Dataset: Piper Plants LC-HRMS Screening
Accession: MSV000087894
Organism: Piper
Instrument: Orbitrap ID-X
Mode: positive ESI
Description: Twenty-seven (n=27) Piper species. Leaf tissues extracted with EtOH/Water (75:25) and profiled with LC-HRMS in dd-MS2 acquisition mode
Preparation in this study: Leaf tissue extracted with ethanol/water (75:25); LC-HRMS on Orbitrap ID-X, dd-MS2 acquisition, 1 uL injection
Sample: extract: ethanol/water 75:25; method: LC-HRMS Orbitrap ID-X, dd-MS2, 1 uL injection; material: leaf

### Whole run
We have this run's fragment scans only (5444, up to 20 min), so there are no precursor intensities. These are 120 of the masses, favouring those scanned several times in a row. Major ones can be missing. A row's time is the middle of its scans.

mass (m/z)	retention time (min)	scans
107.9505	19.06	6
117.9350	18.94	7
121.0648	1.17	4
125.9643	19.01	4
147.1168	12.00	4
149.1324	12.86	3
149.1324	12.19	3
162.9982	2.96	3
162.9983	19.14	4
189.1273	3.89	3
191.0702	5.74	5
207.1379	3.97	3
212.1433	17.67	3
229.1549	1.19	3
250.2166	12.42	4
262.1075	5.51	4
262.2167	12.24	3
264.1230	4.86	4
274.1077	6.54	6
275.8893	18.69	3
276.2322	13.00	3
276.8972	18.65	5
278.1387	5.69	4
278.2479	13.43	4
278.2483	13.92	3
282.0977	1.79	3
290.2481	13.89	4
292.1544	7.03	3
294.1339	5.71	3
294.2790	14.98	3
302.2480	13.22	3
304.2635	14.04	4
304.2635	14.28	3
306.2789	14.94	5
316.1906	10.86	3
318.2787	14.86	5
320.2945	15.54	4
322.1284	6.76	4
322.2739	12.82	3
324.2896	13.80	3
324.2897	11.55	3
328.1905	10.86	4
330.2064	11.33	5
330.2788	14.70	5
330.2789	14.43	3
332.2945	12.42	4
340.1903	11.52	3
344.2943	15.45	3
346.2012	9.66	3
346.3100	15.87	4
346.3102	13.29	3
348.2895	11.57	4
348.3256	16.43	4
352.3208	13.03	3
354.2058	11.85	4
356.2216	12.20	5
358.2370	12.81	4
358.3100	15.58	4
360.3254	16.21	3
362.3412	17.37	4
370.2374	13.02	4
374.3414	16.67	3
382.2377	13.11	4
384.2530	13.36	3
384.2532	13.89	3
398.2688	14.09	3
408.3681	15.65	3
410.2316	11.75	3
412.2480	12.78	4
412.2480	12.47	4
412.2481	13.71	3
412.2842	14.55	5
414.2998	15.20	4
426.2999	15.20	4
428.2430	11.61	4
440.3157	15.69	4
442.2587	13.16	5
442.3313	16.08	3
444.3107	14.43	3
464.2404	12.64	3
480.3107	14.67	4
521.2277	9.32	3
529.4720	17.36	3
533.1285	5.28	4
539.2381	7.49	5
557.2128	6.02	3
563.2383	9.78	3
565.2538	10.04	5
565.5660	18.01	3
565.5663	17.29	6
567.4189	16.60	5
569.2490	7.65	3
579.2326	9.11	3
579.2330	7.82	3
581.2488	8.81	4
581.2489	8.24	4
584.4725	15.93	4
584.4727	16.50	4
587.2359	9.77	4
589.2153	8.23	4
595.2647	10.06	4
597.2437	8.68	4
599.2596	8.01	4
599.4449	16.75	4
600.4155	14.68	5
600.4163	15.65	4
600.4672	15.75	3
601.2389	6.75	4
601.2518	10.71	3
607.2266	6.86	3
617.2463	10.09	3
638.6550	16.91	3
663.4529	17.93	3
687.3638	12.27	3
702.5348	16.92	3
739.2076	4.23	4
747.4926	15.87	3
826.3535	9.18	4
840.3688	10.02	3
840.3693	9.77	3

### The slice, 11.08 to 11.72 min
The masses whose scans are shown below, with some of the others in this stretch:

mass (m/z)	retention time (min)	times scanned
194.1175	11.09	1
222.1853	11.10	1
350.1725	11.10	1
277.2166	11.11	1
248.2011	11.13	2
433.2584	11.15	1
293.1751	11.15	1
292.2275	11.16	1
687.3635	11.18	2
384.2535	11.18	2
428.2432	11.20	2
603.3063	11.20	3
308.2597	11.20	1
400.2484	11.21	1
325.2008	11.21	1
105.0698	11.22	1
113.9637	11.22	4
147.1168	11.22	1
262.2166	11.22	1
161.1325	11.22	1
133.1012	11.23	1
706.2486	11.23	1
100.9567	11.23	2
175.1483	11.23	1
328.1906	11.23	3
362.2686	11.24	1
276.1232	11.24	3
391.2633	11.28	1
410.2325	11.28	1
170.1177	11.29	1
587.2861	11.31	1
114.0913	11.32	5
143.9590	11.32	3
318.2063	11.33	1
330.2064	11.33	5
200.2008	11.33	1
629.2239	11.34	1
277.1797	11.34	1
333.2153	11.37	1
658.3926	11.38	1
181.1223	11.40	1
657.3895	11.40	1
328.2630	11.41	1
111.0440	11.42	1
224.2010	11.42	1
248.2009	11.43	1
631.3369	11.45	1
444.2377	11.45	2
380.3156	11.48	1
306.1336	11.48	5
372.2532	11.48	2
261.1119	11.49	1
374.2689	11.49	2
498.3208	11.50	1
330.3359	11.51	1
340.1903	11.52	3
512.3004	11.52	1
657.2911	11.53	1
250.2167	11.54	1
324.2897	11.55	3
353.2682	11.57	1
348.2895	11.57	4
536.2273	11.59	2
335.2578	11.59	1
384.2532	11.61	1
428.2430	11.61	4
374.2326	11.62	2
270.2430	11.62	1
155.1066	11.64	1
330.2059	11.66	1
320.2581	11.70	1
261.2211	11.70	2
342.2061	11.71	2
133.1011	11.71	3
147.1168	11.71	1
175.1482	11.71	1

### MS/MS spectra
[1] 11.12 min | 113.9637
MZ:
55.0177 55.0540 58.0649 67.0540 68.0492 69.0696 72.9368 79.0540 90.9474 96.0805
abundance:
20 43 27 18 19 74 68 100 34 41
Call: No confident formula. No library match.

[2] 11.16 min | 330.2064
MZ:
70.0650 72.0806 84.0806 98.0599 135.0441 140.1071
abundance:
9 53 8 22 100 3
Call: Tentatively Piperamide-C9:1, O=C(CCCCCCC=Cc1ccc2c(c1)OCO2)N1CCCC1 (C20H27NO3, [M+H]+).
Peak formulas, by exact mass:
  70.0650 C4H8N+
  72.0806 C4H10N+
  84.0806 C5H10N+
  98.0599 C5H8NO+
  135.0441 C8H7O2+
Candidates for C20H27NO3 [M+H]+, with the chance of each:
  Piperamide-C9:1, O=C(CCCCCCC=Cc1ccc2c(c1)OCO2)N1CCCC1 (66%)
  something else (34%)

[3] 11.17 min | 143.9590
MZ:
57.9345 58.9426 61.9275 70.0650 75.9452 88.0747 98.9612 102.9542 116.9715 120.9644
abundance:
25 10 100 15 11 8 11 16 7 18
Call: Likely inorganic or metal-containing ion.

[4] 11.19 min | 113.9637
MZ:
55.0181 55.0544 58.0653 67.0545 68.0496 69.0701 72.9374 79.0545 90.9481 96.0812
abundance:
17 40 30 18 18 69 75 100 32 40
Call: No confident formula. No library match.

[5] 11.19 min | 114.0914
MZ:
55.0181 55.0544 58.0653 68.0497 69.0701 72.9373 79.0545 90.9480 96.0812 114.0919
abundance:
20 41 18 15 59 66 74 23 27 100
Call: Likely formula C6H11NO ([M+H]+, ion C6H12NO+).
Peak formulas, by exact mass:
  55.0181 C3H3O+ (C3H9N lost)
  55.0544 C4H7+ (C2H5NO lost)
  58.0653 C3H8N+ (C3H4O lost)
  68.0497 C4H6N+ (C2H6O lost)
  69.0701 C5H9+ (CH3NO lost)
  79.0545 C6H7+ (H2O + NH3 lost)
  96.0812 C6H10N+ (H2O lost)
  114.0919 precursor
Candidates, with the chance of each:
  Caprolactam, OC1=NCCCCC1 as [M+H]+ (12%)
  Aminocaproic acid, NCCCCCC(=O)O as [M+H-H2O]+ (4%)
  Leucine, CC(C)CC(N)C(=O)O as [M+H-H2O]+ (4%)
  3-iminohexan-2-one, CCCC(=N)C(C)=O as [M+H]+ (3%)
  something else (77%)

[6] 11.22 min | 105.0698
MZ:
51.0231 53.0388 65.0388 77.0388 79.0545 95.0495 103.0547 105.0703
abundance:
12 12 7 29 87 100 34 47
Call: The ion is C8H9+.
Peak formulas, by exact mass:
  51.0231 C4H3+ (C4H6 lost)
  53.0388 C4H5+ (C4H4 lost)
  65.0388 C5H5+ (C3H4 lost)
  77.0388 C6H5+ (C2H4 lost)
  79.0545 C6H7+ (C2H2 lost)
  105.0703 precursor

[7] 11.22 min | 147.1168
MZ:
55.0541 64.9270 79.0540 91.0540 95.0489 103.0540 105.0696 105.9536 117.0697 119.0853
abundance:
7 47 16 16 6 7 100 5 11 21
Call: The ion is C11H15+.
Peak formulas, by exact mass:
  55.0541 C4H7+ (C7H8 lost)
  79.0540 C6H7+ (C5H8 lost)
  91.0540 C7H7+ (C4H8 lost)
  103.0540 C8H7+ (C3H8 lost)
  105.0696 C8H9+ (C3H6 lost)
  117.0697 C9H9+ (C2H6 lost)
  119.0853 C9H11+ (C2H4 lost)

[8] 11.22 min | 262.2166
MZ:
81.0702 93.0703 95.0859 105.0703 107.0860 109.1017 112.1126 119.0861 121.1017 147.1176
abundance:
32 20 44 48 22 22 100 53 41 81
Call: The ion is C17H28NO+.
Peak formulas, by exact mass:
  81.0702 C6H9+
  93.0703 C7H9+
  95.0859 C7H11+
  105.0703 C8H9+
  107.0860 C8H11+
  109.1017 C8H13+
  112.1126 C7H14N+
  119.0861 C9H11+
  121.1017 C9H13+

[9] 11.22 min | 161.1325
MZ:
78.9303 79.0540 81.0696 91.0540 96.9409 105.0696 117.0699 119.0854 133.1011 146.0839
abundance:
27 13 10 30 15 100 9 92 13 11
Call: Best ion formula, uncertain: C12H17+.
Peak formulas, by exact mass:
  79.0540 C6H7+ (C6H10 lost)
  81.0696 C6H9+ (C6H8 lost)
  91.0540 C7H7+ (C5H10 lost)
  105.0696 C8H9+ (C4H8 lost)
  117.0699 C9H9+ (C3H8 lost)
  119.0854 C9H11+ (C3H6 lost)
  133.1011 C10H13+ (C2H4 lost)
Candidates for C12H18O [M+H-H2O]+, with the chance of each:
  1-ethenyl-2-methyl-5-prop-1-en-2-ylcyclohex-2-en-1-ol, C=CC1(O)CC(C(=C)C)CC=C1C (10%)
  CC1(C)C2CC=C(C3(O)CC3)C1C2 (10%)
  3-(6,6-dimethyl-2-bicyclo[3.1.1]hept-2-enyl)prop-2-en-1-ol, CC1(C)C2CC=C(C=CCO)C1C2 (3%)
  something else (77%)

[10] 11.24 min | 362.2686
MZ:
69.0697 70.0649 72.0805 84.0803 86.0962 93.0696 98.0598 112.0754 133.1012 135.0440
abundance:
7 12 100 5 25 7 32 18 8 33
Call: The ion is C22H36NO3+.
Peak formulas, by exact mass:
  69.0697 C5H9+
  70.0649 C4H8N+
  72.0805 C4H10N+
  84.0803 C5H10N+
  86.0962 C5H12N+
  93.0696 C7H9+
  98.0598 C5H8NO+
  112.0754 C6H10NO+
  133.1012 C10H13+
  135.0440 C8H7O2+

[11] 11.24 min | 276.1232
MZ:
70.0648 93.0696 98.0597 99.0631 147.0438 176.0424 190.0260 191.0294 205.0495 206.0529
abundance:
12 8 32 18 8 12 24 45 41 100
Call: The ion is C15H18NO4+. Much of the strong signal is not assigned to this ion.

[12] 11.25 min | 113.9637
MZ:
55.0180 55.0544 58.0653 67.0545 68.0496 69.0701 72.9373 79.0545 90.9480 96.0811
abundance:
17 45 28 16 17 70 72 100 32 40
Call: No confident formula. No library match.

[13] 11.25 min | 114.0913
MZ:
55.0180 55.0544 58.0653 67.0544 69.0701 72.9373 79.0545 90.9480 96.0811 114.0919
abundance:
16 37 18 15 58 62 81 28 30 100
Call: Likely formula C6H11NO ([M+H]+, ion C6H12NO+).
Peak formulas, by exact mass:
  55.0180 C3H3O+ (C3H9N lost)
  55.0544 C4H7+ (C2H5NO lost)
  58.0653 C3H8N+ (C3H4O lost)
  67.0544 C5H7+ (CH5NO lost)
  69.0701 C5H9+ (CH3NO lost)
  79.0545 C6H7+ (H2O + NH3 lost)
  96.0811 C6H10N+ (H2O lost)
  114.0919 precursor
Candidates, with the chance of each:
  Caprolactam, OC1=NCCCCC1 as [M+H]+ (12%)
  Aminocaproic acid, NCCCCCC(=O)O as [M+H-H2O]+ (4%)
  Leucine, CC(C)CC(N)C(=O)O as [M+H-H2O]+ (4%)
  3-iminohexan-2-one, CCCC(=N)C(C)=O as [M+H]+ (3%)
  something else (77%)

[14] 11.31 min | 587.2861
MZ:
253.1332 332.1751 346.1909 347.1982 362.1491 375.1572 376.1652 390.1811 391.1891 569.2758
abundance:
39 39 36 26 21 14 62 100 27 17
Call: Likely formula C33H38N4O6 ([M+H]+, ion C33H39N4O6+). Class: Tetrapyrroles and derivatives.
Peak formulas, by exact mass:
  253.1332 C16H17N2O+
  332.1751 C21H22N3O+
  346.1909 C22H24N3O+
  347.1982 C22H25N3O+•
  362.1491 C21H20N3O3+
  376.1652 C22H22N3O3+
  390.1811 C23H24N3O3+
  391.1891 C25H27O4+
  569.2758 C33H37N4O5+ (H2O lost)

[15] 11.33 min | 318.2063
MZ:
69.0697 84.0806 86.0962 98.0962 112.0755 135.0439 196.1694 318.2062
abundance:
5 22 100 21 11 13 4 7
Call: The ion is C19H28NO3+. Class: Benzodioxoles.
Peak formulas, by exact mass:
  69.0697 C5H9+
  84.0806 C5H10N+
  86.0962 C5H12N+
  98.0962 C6H12N+
  112.0755 C6H10NO+
  135.0439 C8H7O2+
  318.2062 precursor

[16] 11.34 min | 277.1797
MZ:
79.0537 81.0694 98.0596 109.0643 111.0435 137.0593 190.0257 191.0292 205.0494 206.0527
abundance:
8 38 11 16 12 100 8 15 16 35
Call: The ion is C17H25O3+.
Peak formulas, by exact mass:
  79.0537 C6H7+
  81.0694 C6H9+
  109.0643 C7H9O+
  111.0435 C6H7O2+
  137.0593 C8H9O2+

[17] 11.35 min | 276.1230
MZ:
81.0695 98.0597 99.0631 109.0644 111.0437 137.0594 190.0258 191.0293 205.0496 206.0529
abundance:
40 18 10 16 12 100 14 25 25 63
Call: Best ion formula, uncertain: C15H18NO4+. May be an in-source fragment.
Peak formulas, by exact mass:
  81.0695 C6H9+
  98.0597 C5H8NO+
  109.0644 C7H9O+
  111.0437 C6H7O2+
  137.0594 C8H9O2+
  190.0258 C10H6O4+•
  205.0496 C11H9O4+ (C4H9N lost)

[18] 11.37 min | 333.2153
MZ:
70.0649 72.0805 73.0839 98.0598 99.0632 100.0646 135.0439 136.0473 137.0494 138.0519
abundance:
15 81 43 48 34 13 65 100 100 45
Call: By mass alone: 98.0598 C5H8NO+, 72.0805 C4H10N+, 70.0649 C4H8N+. No confident formula. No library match.

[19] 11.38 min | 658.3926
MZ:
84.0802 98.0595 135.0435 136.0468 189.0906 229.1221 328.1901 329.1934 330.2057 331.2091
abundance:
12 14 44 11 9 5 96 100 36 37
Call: By mass alone: 98.0595 C5H8NO+, 84.0802 C5H10N+. No confident formula. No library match.

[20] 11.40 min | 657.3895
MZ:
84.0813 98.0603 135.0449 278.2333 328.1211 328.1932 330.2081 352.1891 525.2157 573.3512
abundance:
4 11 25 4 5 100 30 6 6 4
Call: Likely formula C19H27NO3 ([2M+Na]+, ion C38H54N2NaO6+). Another ion of the same compound would help confirm this.
Peak formulas, by exact mass:
  84.0813 C5H10N+
  98.0603 C5H8NO+
  328.1932 C23H24N2+•
  330.2081 C23H26N2+•
  352.1891 C22H26NO3+

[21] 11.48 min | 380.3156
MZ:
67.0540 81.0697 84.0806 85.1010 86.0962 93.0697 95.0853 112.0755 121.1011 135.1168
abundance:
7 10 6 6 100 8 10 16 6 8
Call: Tentatively the lipid FA 18:2;O2 amide of piperidine (C23H41NO3, [M+H]+).
Peak formulas, by exact mass:
  67.0540 C5H7+
  81.0697 C6H9+
  84.0806 C5H10N+
  85.1010 C6H13+
  86.0962 C5H12N+
  93.0697 C7H9+
  95.0853 C7H11+
  112.0755 C6H10NO+
  121.1011 C9H13+
  135.1168 C10H15+

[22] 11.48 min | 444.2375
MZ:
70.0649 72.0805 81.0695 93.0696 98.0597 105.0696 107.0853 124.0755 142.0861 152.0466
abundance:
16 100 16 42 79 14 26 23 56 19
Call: Best ion formula, uncertain: C25H34NO6+.
Peak formulas, by exact mass:
  70.0649 C4H8N+
  72.0805 C4H10N+
  81.0695 C6H9+
  93.0696 C7H9+
  98.0597 C5H8NO+
  105.0696 C8H9+
  107.0853 C8H11+
  124.0755 C7H10NO+
  142.0861 C7H12NO2+
  152.0466 C8H8O3+•

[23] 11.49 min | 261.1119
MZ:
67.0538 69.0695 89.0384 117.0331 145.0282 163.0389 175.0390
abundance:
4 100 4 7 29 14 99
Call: The ion is C15H17O4+. Class: Cinnamic acids and derivatives.
Peak formulas, by exact mass:
  67.0538 C5H7+
  69.0695 C5H9+
  117.0331 C8H5O+
  145.0282 C9H5O2+
  163.0389 C9H7O3+ (C6H10O lost)
  175.0390 C10H7O3+ (C5H10O lost)

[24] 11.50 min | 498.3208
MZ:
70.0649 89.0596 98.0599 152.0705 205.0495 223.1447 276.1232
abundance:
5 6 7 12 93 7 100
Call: By mass alone: 152.0705 C8H10NO2+, 98.0599 C5H8NO+, 89.0596 C4H9O2+. No confident formula. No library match.

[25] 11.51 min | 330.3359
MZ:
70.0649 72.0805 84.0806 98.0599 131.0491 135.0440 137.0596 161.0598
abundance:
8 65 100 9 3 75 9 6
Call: Best ion formula, uncertain: C20H44NO2+.

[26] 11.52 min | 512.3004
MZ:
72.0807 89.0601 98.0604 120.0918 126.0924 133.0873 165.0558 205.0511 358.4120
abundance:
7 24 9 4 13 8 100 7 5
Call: By mass alone: 98.0604 C5H8NO+, 89.0601 C4H9O2+, 72.0807 C4H10N+. No confident formula. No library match.

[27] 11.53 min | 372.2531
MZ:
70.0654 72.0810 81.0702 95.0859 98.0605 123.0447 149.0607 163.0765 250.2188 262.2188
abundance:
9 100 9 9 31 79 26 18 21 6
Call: By mass alone: 98.0605 C5H8NO+, 95.0859 C7H11+, 81.0702 C6H9+, 72.0810 C4H10N+, 70.0654 C4H8N+. No confident formula. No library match.

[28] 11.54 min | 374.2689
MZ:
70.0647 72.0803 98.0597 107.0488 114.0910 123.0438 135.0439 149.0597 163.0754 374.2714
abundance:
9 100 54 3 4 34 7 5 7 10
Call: The ion is C23H36NO3+.
Peak formulas, by exact mass:
  70.0647 C4H8N+
  72.0803 C4H10N+
  98.0597 C5H8NO+
  114.0910 C6H12NO+
  123.0438 C7H7O2+
  135.0439 C8H7O2+
  149.0597 C9H9O2+
  163.0754 C10H11O2+
  374.2714 precursor

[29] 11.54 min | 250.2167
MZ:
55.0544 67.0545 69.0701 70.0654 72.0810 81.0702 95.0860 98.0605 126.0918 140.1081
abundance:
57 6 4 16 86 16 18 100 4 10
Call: Likely formula C16H27NO ([M+H]+, ion C16H28NO+).
Peak formulas, by exact mass:
  55.0544 C4H7+
  67.0545 C5H7+
  69.0701 C5H9+
  70.0654 C4H8N+
  72.0810 C4H10N+
  81.0702 C6H9+
  95.0860 C7H11+
  98.0605 C5H8NO+

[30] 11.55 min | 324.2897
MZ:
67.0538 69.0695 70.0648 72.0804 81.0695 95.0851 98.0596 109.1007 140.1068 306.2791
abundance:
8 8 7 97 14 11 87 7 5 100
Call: Tentatively the lipid FA 16:1;O amide of pyrrolidine (C20H37NO2, [M+H]+).
Peak formulas, by exact mass:
  67.0538 C5H7+
  69.0695 C5H9+
  70.0648 C4H8N+
  72.0804 C4H10N+
  81.0695 C6H9+
  95.0851 C7H11+
  98.0596 C5H8NO+
  109.1007 C8H13+
  140.1068 C8H14NO+
  306.2791 C20H36NO+ (H2O lost)

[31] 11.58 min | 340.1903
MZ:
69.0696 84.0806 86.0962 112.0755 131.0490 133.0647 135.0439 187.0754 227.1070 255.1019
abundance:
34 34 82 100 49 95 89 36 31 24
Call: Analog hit: Pipernonaline | O=C(C=CCCCCC=Cc1ccc2c(c1)OCO2)N1CCCCC1 | [M+H]+ | delta -2.0157 | -H2. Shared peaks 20, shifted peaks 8. So [M+H]+ of C21H25NO3. The link is tentative.
Peak formulas, by exact mass:
  69.0696 C5H9+
  84.0806 C5H10N+
  86.0962 C5H12N+
  112.0755 C6H10NO+
  131.0490 C9H7O+
  133.0647 C9H9O+
  135.0439 C8H7O2+
  187.0754 C12H11O2+
  227.1070 C15H15O2+
  255.1019 C16H15O3+ (C5H11N lost)

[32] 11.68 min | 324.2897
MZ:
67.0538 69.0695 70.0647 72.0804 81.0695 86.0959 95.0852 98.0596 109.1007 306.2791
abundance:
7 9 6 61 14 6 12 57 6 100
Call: Tentatively the lipid FA 16:1;O amide of pyrrolidine (C20H37NO2, [M+H]+).
Peak formulas, by exact mass:
  67.0538 C5H7+
  69.0695 C5H9+
  70.0647 C4H8N+
  72.0804 C4H10N+
  81.0695 C6H9+
  86.0959 C5H12N+
  95.0852 C7H11+
  98.0596 C5H8NO+
  109.1007 C8H13+
  306.2791 C20H36NO+ (H2O lost)

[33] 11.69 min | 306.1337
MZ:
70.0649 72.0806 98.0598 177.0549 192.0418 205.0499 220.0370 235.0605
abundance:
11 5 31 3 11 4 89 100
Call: Tentatively COc1c(C=CC(=O)N2CCCC2)cc2c(c1OC)OCO2 or a related isomer (C16H19NO5, [M+H]+).
Peak formulas, by exact mass:
  70.0649 C4H8N+
  72.0806 C4H10N+
  98.0598 C5H8NO+
  192.0418 C10H8O4+•
  205.0499 C11H9O4+
  220.0370 C11H8O5+•
  235.0605 C12H11O5+ (C4H9N lost)
Candidates for C16H19NO5 [M+H]+, with the chance of each:
  COc1c(C=CC(=O)N2CCCC2)cc2c(c1OC)OCO2 (29%)
  COc1cc(C=CC(=O)N2CCCC2)c(OC)c2c1OCO2 (29%)
  something else (42%)

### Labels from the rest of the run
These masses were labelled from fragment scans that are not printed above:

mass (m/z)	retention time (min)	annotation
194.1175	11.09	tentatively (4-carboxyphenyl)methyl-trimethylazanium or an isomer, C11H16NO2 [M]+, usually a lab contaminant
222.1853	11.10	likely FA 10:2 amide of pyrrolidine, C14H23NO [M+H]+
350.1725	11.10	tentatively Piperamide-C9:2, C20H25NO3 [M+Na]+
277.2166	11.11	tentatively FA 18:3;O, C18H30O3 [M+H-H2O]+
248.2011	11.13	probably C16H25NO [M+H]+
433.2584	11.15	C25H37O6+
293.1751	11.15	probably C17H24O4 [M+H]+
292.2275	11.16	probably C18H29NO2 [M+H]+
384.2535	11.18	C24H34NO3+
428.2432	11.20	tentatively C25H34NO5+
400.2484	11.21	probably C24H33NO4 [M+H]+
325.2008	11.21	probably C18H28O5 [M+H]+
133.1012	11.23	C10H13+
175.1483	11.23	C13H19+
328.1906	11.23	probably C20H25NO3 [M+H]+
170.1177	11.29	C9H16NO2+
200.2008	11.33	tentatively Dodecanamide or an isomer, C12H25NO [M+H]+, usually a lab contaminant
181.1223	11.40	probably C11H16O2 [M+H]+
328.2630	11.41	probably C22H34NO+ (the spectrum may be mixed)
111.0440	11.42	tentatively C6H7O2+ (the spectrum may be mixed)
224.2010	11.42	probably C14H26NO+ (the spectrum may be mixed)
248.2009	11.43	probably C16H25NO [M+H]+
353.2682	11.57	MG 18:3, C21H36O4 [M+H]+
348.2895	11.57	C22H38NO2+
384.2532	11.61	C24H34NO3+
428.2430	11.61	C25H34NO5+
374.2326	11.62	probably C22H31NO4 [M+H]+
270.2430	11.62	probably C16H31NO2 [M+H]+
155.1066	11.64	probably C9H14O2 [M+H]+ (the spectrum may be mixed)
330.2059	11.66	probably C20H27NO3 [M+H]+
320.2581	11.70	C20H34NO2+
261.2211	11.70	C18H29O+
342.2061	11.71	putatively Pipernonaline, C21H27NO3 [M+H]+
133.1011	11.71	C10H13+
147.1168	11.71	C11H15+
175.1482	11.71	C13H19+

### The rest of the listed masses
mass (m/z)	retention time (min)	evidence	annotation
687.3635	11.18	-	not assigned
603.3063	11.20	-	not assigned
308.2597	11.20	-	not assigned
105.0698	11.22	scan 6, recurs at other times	C8H9+ (perhaps background, or a peak's tail)
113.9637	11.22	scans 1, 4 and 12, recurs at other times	not assigned (perhaps background, or a peak's tail)
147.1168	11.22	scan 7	C11H15+
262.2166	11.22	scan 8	C17H28NO+
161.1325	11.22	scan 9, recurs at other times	tentatively C12H17+ (perhaps background, or a peak's tail)
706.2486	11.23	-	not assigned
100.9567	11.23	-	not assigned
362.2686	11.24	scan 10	C22H36NO3+
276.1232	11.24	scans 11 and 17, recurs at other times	probably C15H18NO4+ (the spectrum may be mixed) (perhaps background, or a peak's tail)
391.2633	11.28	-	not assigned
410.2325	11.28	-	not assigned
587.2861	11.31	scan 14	probably C33H38N4O6 [M+H]+
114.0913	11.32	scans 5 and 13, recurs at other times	probably C6H11NO [M+H]+ (perhaps background, or a peak's tail)
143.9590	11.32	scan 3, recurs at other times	probably an inorganic or metal-containing ion (perhaps background, or a peak's tail)
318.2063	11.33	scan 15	C19H28NO3+
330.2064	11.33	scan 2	tentatively Piperamide-C9:1, C20H27NO3 [M+H]+
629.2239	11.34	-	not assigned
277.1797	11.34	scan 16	C17H25O3+
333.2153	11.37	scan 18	not assigned
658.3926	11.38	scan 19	not assigned
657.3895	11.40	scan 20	probably C19H27NO3 [2M+Na]+
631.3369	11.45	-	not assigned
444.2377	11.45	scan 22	tentatively C25H34NO6+
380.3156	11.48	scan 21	tentatively FA 18:2;O2 amide of piperidine, C23H41NO3 [M+H]+
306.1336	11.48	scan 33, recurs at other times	tentatively COc1c(C=CC(=O)N2CCCC2)cc2c(c1OC)OCO2 or an isomer, C16H19NO5 [M+H]+ (perhaps background, or a peak's tail)
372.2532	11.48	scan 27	not assigned
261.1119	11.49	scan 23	C15H17O4+
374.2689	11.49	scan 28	C23H36NO3+
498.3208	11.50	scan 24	not assigned
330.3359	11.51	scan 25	tentatively C20H44NO2+
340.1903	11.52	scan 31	probably C21H25NO3 [M+H]+
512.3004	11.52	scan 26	not assigned
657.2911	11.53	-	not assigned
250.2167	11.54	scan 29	probably C16H27NO [M+H]+
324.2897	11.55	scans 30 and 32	tentatively FA 16:1;O amide of pyrrolidine, C20H37NO2 [M+H]+
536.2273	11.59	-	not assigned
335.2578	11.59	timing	probably [M+H-H2O]+ of the molecule that gives 353.2682 (MG 18:3)

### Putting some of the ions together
- At 11.57 min, 2 masses probably come from one molecule, MG 18:3 (C21H36O4): 353.2682 [M+H]+ and 335.2578 [M+H-H2O]+.